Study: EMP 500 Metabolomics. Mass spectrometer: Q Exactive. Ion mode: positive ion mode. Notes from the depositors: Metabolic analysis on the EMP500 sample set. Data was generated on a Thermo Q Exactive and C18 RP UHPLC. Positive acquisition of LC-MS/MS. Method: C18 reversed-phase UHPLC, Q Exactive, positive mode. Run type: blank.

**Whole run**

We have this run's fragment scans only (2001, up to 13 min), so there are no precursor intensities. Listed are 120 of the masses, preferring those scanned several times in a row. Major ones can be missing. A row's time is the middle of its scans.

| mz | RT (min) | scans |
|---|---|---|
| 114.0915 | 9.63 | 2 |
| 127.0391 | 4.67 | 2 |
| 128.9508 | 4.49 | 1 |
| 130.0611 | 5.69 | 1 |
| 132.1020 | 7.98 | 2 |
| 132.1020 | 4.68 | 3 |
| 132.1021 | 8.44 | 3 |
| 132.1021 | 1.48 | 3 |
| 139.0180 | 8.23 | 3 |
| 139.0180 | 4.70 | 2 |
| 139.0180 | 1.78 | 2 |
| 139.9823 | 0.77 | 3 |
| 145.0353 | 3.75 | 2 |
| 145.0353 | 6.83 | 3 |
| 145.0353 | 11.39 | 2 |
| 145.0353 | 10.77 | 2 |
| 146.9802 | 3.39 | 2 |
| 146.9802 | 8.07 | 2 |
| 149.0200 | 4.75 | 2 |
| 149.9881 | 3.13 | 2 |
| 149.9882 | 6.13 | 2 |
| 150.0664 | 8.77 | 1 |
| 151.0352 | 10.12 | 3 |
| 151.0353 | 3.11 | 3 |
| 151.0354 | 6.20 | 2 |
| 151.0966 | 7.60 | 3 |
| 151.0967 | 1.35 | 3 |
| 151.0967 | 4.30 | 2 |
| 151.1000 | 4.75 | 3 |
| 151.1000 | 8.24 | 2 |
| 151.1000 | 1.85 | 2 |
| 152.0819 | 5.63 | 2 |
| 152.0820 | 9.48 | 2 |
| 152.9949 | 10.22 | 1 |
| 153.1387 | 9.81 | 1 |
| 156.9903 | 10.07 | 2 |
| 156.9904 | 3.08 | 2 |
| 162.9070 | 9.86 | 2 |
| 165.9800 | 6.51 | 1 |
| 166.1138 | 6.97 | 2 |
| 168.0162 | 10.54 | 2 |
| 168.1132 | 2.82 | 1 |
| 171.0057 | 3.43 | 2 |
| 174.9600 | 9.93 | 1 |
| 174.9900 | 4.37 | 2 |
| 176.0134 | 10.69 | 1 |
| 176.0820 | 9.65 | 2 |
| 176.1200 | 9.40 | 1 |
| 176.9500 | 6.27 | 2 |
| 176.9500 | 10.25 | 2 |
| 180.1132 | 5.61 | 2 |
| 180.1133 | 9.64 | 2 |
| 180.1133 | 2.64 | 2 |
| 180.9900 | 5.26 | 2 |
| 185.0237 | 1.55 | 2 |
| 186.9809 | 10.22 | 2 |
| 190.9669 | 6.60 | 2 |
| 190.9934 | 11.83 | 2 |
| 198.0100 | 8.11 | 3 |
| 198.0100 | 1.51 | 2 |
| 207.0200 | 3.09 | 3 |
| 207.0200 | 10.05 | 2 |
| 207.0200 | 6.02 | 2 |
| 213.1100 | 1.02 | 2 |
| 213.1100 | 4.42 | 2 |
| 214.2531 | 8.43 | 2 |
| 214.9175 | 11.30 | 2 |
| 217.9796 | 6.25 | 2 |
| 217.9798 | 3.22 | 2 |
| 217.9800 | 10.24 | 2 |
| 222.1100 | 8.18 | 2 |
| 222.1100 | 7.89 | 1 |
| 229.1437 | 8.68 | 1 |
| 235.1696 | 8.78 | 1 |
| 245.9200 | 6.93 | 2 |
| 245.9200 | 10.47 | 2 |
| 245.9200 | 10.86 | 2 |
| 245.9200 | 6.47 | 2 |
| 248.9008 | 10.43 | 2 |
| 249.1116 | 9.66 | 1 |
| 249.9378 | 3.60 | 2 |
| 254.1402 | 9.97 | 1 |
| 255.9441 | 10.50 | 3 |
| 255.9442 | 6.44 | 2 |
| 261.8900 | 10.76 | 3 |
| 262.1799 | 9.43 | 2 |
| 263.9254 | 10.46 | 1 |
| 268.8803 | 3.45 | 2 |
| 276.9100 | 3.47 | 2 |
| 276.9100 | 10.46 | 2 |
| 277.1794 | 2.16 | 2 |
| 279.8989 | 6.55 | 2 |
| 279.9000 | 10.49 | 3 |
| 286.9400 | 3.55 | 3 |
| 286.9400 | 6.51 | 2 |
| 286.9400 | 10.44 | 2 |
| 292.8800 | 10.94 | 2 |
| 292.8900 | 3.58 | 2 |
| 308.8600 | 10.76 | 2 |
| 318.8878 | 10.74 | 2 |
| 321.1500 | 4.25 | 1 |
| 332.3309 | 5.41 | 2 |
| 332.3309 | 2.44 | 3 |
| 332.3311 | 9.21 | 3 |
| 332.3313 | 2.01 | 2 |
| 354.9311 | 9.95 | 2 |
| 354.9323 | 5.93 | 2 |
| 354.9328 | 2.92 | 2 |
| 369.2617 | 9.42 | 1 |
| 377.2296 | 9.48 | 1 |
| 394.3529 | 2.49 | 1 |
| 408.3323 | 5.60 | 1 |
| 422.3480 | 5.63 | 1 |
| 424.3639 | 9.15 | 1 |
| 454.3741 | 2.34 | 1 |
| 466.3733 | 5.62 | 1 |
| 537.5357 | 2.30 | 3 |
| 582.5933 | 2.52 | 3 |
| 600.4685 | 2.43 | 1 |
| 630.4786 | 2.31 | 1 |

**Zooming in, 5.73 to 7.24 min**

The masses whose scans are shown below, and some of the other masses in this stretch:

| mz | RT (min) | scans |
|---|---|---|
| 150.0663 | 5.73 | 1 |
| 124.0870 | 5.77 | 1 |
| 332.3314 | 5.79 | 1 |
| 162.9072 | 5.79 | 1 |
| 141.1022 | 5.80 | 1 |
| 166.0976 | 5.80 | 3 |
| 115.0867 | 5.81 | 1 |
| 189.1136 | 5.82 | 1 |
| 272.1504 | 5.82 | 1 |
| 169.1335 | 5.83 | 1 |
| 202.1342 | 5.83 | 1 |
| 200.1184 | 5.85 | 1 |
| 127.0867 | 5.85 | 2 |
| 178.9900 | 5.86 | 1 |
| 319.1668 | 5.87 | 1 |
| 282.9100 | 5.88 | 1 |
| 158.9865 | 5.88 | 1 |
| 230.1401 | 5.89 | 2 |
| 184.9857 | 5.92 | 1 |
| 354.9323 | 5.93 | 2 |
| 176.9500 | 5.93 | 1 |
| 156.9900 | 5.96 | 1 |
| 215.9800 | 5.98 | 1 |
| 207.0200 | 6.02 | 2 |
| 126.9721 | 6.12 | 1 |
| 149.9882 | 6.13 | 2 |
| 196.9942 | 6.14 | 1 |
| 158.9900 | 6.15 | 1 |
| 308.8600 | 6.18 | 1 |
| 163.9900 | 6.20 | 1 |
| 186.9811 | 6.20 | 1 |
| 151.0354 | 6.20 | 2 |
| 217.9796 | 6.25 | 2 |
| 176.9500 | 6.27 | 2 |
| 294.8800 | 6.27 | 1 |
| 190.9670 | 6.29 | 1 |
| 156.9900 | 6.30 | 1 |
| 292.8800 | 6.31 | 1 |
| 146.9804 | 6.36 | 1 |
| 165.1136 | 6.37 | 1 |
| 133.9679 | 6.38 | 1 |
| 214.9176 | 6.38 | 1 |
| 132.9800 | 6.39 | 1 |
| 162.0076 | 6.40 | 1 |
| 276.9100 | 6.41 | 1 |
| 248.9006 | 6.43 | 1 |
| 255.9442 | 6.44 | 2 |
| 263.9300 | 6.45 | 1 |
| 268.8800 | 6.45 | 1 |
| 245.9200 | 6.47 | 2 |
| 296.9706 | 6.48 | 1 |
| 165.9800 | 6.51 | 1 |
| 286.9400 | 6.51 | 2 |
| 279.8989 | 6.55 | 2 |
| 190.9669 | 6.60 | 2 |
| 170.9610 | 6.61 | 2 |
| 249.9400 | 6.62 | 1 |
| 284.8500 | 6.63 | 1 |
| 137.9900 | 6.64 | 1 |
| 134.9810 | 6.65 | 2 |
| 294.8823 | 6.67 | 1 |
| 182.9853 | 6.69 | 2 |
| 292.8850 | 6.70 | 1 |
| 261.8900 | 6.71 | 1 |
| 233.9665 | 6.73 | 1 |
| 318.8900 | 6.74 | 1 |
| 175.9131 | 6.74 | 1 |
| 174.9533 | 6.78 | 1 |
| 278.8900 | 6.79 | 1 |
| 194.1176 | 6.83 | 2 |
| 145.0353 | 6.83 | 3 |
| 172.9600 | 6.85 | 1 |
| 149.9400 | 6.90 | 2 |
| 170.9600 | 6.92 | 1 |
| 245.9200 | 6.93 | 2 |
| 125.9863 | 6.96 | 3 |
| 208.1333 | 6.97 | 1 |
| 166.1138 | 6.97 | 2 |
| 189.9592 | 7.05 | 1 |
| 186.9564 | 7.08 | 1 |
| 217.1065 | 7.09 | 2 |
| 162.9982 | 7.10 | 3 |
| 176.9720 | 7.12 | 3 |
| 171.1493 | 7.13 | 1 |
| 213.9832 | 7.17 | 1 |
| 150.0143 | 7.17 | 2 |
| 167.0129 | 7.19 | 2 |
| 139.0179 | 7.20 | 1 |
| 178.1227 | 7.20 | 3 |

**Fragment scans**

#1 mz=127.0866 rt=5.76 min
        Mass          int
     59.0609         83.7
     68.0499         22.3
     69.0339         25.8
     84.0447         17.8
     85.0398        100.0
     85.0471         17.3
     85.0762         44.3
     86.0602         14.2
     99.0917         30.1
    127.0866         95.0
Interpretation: The ion is C6H11N2O+. Confidence 1.00.
Annotated peaks: 127.0866 = C6H11N2O+ precursor; 99.0917 = C5H11N2+ (loss of CO); 86.0602 = C4H8NO+ (loss of C2H3N); 85.0762 = C4H9N2+ (loss of C2H2O); 85.0398 = C3H5N2O+ (loss of C3H6); 84.0447 = C4H6NO+ (loss of C2H5N); 69.0339 = C4H5O+ (loss of C2H6N2); 68.0499 = C4H6N+ (loss of C2H5NO); 59.0609 = C2H7N2+ (loss of C4H4O)

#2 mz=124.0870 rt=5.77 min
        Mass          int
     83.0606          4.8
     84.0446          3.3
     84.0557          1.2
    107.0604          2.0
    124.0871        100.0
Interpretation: The ion is C6H10N3+. Confidence 1.00. Class: Diazines.
Annotated peaks: 124.0871 = C6H10N3+ precursor; 107.0604 = C6H7N2+ (loss of NH3); 84.0557 = C3H6N3+ (loss of C3H4); 83.0606 = C4H7N2+ (loss of C2H3N)

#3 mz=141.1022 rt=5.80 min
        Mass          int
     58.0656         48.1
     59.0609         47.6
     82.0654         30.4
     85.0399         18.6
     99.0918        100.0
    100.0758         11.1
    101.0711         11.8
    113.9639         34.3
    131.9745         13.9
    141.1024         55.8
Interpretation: Ion C7H13N2O+, likely [M+H]+ of C7H12N2O; structure open. Confidence 0.93.
Annotated peaks: 141.1024 = C7H13N2O+ precursor; 101.0711 = C4H9N2O+ (loss of C3H4); 100.0758 = C5H10NO+ (loss of C2H3N); 99.0918 = C5H11N2+ (loss of C2H2O); 85.0399 = C3H5N2O+ (loss of C4H8); 82.0654 = C5H8N+ (loss of C2H5NO); 59.0609 = C2H7N2+ (loss of C5H6O); 58.0656 = C3H8N+ (loss of C4H5NO)

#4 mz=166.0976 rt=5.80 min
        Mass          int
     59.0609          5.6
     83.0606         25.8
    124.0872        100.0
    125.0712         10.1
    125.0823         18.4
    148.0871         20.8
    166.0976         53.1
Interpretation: Ion C8H12N3O+, likely [M+H]+ of C8H11N3O; structure open. Confidence 0.88.
Annotated peaks: 166.0976 = C8H12N3O+ precursor; 148.0871 = C8H10N3+ (loss of H2O); 125.0712 = C6H9N2O+ (loss of C2H3N); 124.0872 = C6H10N3+ (loss of C2H2O); 83.0606 = C4H7N2+ (loss of C4H5NO); 59.0609 = C2H7N2+ (loss of C6H5NO)
Candidates for C8H11N3O [M+H]+, with the chance of each: N-(2,5-dimethylpyrimidin-4-yl)acetamide, CC(=O)Nc1nc(C)ncc1C (in silico) 0.09; CC(=O)Nc1cnc(C)nc1C (in silico) 0.04; CC(=O)Nc1nc(C)cnc1C (in silico) 0.04; other 0.83

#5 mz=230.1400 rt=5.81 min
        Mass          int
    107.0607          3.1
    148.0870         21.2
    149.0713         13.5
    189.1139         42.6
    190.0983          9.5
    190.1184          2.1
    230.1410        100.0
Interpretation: The ion is C12H16N5+. Confidence 0.94.
Annotated peaks: 230.1410 = C12H16N5+ precursor; 189.1139 = C10H13N4+ (loss of C2H3N); 148.0870 = C8H10N3+ (loss of C4H6N2); 107.0607 = C6H7N2+ (loss of C6H9N3)

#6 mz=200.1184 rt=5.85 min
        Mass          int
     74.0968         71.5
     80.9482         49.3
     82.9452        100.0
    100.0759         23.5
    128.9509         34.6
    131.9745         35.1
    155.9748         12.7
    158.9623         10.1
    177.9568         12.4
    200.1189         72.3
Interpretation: Not annotated.

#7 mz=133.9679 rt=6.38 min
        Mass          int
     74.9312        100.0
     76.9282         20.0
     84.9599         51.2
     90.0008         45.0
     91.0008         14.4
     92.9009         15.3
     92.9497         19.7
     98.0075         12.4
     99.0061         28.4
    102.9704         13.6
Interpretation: Likely inorganic or metal-containing ion. Confidence 0.80.

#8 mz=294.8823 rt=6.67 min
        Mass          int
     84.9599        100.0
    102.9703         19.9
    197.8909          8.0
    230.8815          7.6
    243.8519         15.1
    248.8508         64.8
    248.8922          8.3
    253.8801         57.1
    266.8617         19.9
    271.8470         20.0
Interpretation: Likely inorganic or metal-containing ion. Confidence 0.80.

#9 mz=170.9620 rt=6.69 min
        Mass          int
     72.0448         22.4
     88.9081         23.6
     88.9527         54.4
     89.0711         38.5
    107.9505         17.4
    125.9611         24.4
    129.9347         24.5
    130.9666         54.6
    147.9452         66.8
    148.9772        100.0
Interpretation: Likely inorganic or metal-containing ion. Confidence 0.80.

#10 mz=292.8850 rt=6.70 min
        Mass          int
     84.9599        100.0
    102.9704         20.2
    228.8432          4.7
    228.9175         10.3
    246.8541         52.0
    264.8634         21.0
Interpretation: Likely inorganic or metal-containing ion. Confidence 0.80.

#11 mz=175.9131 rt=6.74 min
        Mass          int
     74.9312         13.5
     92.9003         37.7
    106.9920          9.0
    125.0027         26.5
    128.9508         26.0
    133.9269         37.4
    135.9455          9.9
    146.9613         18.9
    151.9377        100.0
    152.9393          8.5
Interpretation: Likely inorganic or metal-containing ion. Confidence 0.80.

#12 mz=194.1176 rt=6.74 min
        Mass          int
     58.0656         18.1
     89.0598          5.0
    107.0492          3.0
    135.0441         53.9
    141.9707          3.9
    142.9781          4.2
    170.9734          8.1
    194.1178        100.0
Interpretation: [M]+ of C11H16NO2; best candidate, uncertain: (4-carboxyphenyl)methyl-trimethylazanium, C[N+](C)(C)Cc1ccc(C(=O)O)cc1. Confidence 0.55.
Annotated peaks: 194.1178 = C11H16NO2+ precursor; 135.0441 = C8H7O2+ (loss of C3H9N); 107.0492 = C7H7O+ (loss of C4H9NO); 58.0656 = C3H8N+ (loss of C8H8O2)
Candidates for C11H16NO2 [M]+, with the chance of each: (4-carboxyphenyl)methyl-trimethylazanium, C[N+](C)(C)Cc1ccc(C(=O)O)cc1 0.55; (3-carboxyphenyl)methyl-trimethylazanium, C[N+](C)(C)Cc1cccc(C(=O)O)c1 0.06; other 0.39

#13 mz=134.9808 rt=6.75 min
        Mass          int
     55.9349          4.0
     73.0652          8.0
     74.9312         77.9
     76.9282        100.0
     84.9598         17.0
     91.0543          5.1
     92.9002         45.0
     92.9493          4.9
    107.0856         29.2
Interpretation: Likely inorganic or metal-containing ion. Confidence 0.80.

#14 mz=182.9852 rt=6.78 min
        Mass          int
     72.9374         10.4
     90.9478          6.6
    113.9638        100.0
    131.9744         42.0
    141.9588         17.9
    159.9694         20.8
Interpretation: Likely inorganic or metal-containing ion. Confidence 0.80.

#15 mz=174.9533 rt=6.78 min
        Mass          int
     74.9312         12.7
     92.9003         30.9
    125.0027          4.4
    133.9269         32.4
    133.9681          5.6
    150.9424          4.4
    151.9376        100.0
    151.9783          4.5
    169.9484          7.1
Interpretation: Likely inorganic or metal-containing ion. Confidence 0.80.

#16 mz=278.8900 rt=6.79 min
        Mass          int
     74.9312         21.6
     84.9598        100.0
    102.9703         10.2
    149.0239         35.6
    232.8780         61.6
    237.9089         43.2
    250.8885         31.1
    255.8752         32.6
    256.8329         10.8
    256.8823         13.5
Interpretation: Likely inorganic or metal-containing ion. Confidence 0.80.

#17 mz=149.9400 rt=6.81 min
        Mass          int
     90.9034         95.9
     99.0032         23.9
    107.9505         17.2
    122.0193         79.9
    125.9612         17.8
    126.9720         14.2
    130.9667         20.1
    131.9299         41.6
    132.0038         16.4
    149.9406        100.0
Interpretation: Likely inorganic or metal-containing ion. Confidence 0.80.

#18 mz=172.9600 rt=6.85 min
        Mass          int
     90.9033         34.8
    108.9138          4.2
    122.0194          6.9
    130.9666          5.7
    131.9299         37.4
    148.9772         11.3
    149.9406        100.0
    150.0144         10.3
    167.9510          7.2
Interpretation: Likely inorganic or metal-containing ion. Confidence 0.80.

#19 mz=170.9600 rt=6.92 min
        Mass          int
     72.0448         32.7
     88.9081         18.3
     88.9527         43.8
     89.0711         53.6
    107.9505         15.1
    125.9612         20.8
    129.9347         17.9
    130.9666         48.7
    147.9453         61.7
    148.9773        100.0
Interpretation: Likely inorganic or metal-containing ion. Confidence 0.80.

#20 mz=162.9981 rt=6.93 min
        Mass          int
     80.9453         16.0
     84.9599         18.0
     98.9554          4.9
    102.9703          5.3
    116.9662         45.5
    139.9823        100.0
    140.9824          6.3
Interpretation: Likely inorganic or metal-containing ion. Confidence 0.80.

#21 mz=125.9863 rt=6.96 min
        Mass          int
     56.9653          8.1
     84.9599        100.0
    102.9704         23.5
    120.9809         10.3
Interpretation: Likely calcium adduct ion: CaC3H4NO2+. Confidence 0.65.

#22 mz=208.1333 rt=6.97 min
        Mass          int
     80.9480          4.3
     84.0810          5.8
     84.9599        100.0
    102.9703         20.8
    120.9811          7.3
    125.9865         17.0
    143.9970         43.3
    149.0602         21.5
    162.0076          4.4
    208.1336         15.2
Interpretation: Ion formula probably C12H18NO2+. Much of the strong signal is not assigned to this ion.

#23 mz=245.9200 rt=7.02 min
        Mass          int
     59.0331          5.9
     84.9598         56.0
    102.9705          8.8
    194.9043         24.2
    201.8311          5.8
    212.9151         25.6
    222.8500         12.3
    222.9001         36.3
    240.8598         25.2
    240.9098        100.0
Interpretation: Likely inorganic or metal-containing ion. Confidence 0.80.

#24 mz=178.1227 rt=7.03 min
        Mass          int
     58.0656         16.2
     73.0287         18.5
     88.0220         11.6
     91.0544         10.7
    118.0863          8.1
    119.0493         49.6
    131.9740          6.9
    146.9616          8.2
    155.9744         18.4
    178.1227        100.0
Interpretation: Tentatively trimethyl(phenacyl)azanium, C[N+](C)(C)CC(=O)c1ccccc1 or a related isomer (C11H16NO, [M]+).

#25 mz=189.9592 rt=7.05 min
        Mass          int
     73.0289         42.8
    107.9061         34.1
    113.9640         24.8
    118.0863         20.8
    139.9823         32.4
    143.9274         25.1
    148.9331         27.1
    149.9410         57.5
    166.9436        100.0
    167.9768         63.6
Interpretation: Likely inorganic or metal-containing ion. Confidence 0.80.

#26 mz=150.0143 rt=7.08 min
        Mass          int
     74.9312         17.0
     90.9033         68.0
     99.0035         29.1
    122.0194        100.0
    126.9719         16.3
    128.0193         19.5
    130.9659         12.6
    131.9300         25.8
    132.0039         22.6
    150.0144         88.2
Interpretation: Likely inorganic or metal-containing ion. A better scan would help confirm this. Confidence 0.78.

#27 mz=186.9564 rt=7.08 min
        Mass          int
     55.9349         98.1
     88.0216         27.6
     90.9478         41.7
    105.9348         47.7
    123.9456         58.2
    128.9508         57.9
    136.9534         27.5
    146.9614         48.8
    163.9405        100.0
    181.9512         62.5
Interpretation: Likely inorganic or metal-containing ion. Confidence 0.80.

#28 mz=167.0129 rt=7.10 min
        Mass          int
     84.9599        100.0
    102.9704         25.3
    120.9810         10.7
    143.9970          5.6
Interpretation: Likely inorganic or metal-containing ion. Confidence 0.80.

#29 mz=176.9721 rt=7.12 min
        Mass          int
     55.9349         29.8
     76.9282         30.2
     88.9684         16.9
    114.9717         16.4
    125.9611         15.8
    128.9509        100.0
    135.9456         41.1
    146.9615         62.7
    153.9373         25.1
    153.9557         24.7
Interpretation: Likely inorganic or metal-containing ion. Confidence 0.80.

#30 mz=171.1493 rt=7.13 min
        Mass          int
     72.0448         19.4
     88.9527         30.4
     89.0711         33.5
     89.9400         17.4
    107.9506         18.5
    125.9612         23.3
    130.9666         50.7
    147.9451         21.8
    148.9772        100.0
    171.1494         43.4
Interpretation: Ion formula probably C9H19N2O+. Much of the strong signal is not assigned to this ion.

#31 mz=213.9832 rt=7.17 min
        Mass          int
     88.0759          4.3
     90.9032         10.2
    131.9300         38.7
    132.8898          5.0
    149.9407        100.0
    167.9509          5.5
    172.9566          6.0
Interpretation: Likely inorganic or metal-containing ion. Confidence 0.80.

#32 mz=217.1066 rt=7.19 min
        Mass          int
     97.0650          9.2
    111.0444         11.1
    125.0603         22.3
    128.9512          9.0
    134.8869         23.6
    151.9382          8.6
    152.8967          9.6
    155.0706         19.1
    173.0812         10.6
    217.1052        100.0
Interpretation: Ion formula probably C9H14N4NaO+. A better scan would help confirm this.

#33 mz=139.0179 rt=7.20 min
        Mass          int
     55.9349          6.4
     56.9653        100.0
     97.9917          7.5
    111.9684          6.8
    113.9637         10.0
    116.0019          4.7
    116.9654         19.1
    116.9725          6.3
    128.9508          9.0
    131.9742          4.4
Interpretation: Likely inorganic or metal-containing ion. Confidence 0.80.

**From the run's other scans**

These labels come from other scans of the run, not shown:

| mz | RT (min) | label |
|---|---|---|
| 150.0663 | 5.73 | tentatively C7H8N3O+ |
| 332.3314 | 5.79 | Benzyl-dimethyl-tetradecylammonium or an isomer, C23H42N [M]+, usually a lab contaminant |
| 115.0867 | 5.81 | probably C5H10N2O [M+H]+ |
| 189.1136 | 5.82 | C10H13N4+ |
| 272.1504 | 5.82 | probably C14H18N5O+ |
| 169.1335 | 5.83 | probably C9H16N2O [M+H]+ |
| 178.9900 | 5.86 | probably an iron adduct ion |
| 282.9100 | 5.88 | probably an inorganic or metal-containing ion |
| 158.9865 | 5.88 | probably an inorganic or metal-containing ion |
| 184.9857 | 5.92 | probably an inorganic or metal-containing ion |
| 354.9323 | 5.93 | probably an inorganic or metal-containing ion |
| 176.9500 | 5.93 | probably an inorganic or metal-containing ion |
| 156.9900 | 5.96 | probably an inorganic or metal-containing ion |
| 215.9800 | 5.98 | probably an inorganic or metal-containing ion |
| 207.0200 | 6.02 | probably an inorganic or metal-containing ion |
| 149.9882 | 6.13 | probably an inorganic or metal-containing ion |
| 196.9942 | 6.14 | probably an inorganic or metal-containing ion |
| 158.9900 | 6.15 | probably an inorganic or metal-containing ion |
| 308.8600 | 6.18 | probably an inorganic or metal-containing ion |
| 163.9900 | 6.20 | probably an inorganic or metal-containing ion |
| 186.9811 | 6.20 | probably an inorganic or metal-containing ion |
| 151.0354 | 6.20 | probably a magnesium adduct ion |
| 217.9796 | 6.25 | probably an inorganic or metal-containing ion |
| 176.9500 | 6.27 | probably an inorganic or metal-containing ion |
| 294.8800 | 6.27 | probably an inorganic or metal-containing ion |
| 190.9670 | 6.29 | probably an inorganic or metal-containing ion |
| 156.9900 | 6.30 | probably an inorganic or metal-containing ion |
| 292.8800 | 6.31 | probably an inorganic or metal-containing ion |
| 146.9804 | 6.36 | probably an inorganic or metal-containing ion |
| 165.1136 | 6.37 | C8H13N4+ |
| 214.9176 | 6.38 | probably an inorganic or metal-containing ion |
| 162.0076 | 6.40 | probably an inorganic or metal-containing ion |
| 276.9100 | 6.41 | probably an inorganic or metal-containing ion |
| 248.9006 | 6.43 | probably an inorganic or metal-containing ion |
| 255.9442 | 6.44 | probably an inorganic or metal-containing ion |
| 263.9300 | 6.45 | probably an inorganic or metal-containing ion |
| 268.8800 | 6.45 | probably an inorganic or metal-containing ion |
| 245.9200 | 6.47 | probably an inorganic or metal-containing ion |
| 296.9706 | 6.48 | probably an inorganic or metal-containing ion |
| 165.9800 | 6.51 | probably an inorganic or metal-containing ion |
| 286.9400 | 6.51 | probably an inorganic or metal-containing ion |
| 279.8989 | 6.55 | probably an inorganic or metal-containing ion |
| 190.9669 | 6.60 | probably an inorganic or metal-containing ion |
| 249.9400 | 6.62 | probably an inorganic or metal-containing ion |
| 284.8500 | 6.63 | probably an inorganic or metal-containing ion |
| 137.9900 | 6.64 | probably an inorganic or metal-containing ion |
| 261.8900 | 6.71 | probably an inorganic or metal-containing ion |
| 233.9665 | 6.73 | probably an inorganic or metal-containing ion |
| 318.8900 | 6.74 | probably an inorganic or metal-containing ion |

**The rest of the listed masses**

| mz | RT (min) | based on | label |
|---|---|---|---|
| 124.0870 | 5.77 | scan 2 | C6H10N3+ |
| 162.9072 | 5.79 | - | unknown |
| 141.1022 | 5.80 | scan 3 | probably C7H12N2O [M+H]+ |
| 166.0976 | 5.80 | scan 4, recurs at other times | probably C8H11N3O [M+H]+ (perhaps background, or a peak's tail) |
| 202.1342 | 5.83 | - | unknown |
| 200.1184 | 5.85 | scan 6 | unknown |
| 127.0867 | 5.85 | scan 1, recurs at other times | C6H11N2O+ (perhaps background, or a peak's tail) |
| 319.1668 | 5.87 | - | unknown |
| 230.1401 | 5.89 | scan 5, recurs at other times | C12H16N5+ (perhaps background, or a peak's tail) |
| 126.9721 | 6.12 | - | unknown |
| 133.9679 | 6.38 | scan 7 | probably an inorganic or metal-containing ion |
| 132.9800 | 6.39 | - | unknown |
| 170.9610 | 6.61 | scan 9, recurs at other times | probably an inorganic or metal-containing ion (perhaps background, or a peak's tail) |
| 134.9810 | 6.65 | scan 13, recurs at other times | probably an inorganic or metal-containing ion (perhaps background, or a peak's tail) |
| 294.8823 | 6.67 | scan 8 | probably an inorganic or metal-containing ion |
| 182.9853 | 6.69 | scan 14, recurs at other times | probably an inorganic or metal-containing ion (perhaps background, or a peak's tail) |
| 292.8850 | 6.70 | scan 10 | probably an inorganic or metal-containing ion |
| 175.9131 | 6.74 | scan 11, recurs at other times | probably an inorganic or metal-containing ion (perhaps background, or a peak's tail) |
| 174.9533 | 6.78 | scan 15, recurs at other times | probably an inorganic or metal-containing ion (perhaps background, or a peak's tail) |
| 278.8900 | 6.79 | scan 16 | probably an inorganic or metal-containing ion |
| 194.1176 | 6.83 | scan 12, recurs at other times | tentatively (4-carboxyphenyl)methyl-trimethylazanium, C11H16NO2 [M]+, usually a lab contaminant (perhaps background, or a peak's tail) |
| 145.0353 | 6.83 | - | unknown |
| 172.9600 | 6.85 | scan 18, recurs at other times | probably an inorganic or metal-containing ion (perhaps background, or a peak's tail) |
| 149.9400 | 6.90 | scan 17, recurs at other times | probably an inorganic or metal-containing ion (perhaps background, or a peak's tail) |
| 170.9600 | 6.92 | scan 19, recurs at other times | probably an inorganic or metal-containing ion (perhaps background, or a peak's tail) |
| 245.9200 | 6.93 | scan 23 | probably an inorganic or metal-containing ion |
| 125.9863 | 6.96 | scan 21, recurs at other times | probably a calcium adduct ion (perhaps background, or a peak's tail) |
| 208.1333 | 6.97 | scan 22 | tentatively C12H18NO2+ (the spectrum may be mixed) |
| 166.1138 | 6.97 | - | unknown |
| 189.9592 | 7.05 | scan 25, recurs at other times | probably an inorganic or metal-containing ion (perhaps background, or a peak's tail) |
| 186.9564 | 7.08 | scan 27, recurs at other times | probably an inorganic or metal-containing ion (perhaps background, or a peak's tail) |
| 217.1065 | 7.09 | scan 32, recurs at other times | tentatively C9H14N4NaO+ (perhaps background, or a peak's tail) |
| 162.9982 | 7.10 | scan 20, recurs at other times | probably an inorganic or metal-containing ion (perhaps background, or a peak's tail) |
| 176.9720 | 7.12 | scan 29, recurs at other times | probably an inorganic or metal-containing ion (perhaps background, or a peak's tail) |
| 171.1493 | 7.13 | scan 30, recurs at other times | tentatively C9H19N2O+ (the spectrum may be mixed) (perhaps background, or a peak's tail) |
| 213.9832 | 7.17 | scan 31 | probably an inorganic or metal-containing ion |
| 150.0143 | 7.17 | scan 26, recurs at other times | probably an inorganic or metal-containing ion (perhaps background, or a peak's tail) |
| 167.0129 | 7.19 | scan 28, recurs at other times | probably an inorganic or metal-containing ion (perhaps background, or a peak's tail) |
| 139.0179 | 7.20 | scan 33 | probably an inorganic or metal-containing ion |
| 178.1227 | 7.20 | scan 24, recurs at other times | tentatively trimethyl(phenacyl)azanium or an isomer, C11H16NO [M]+ (perhaps background, or a peak's tail) |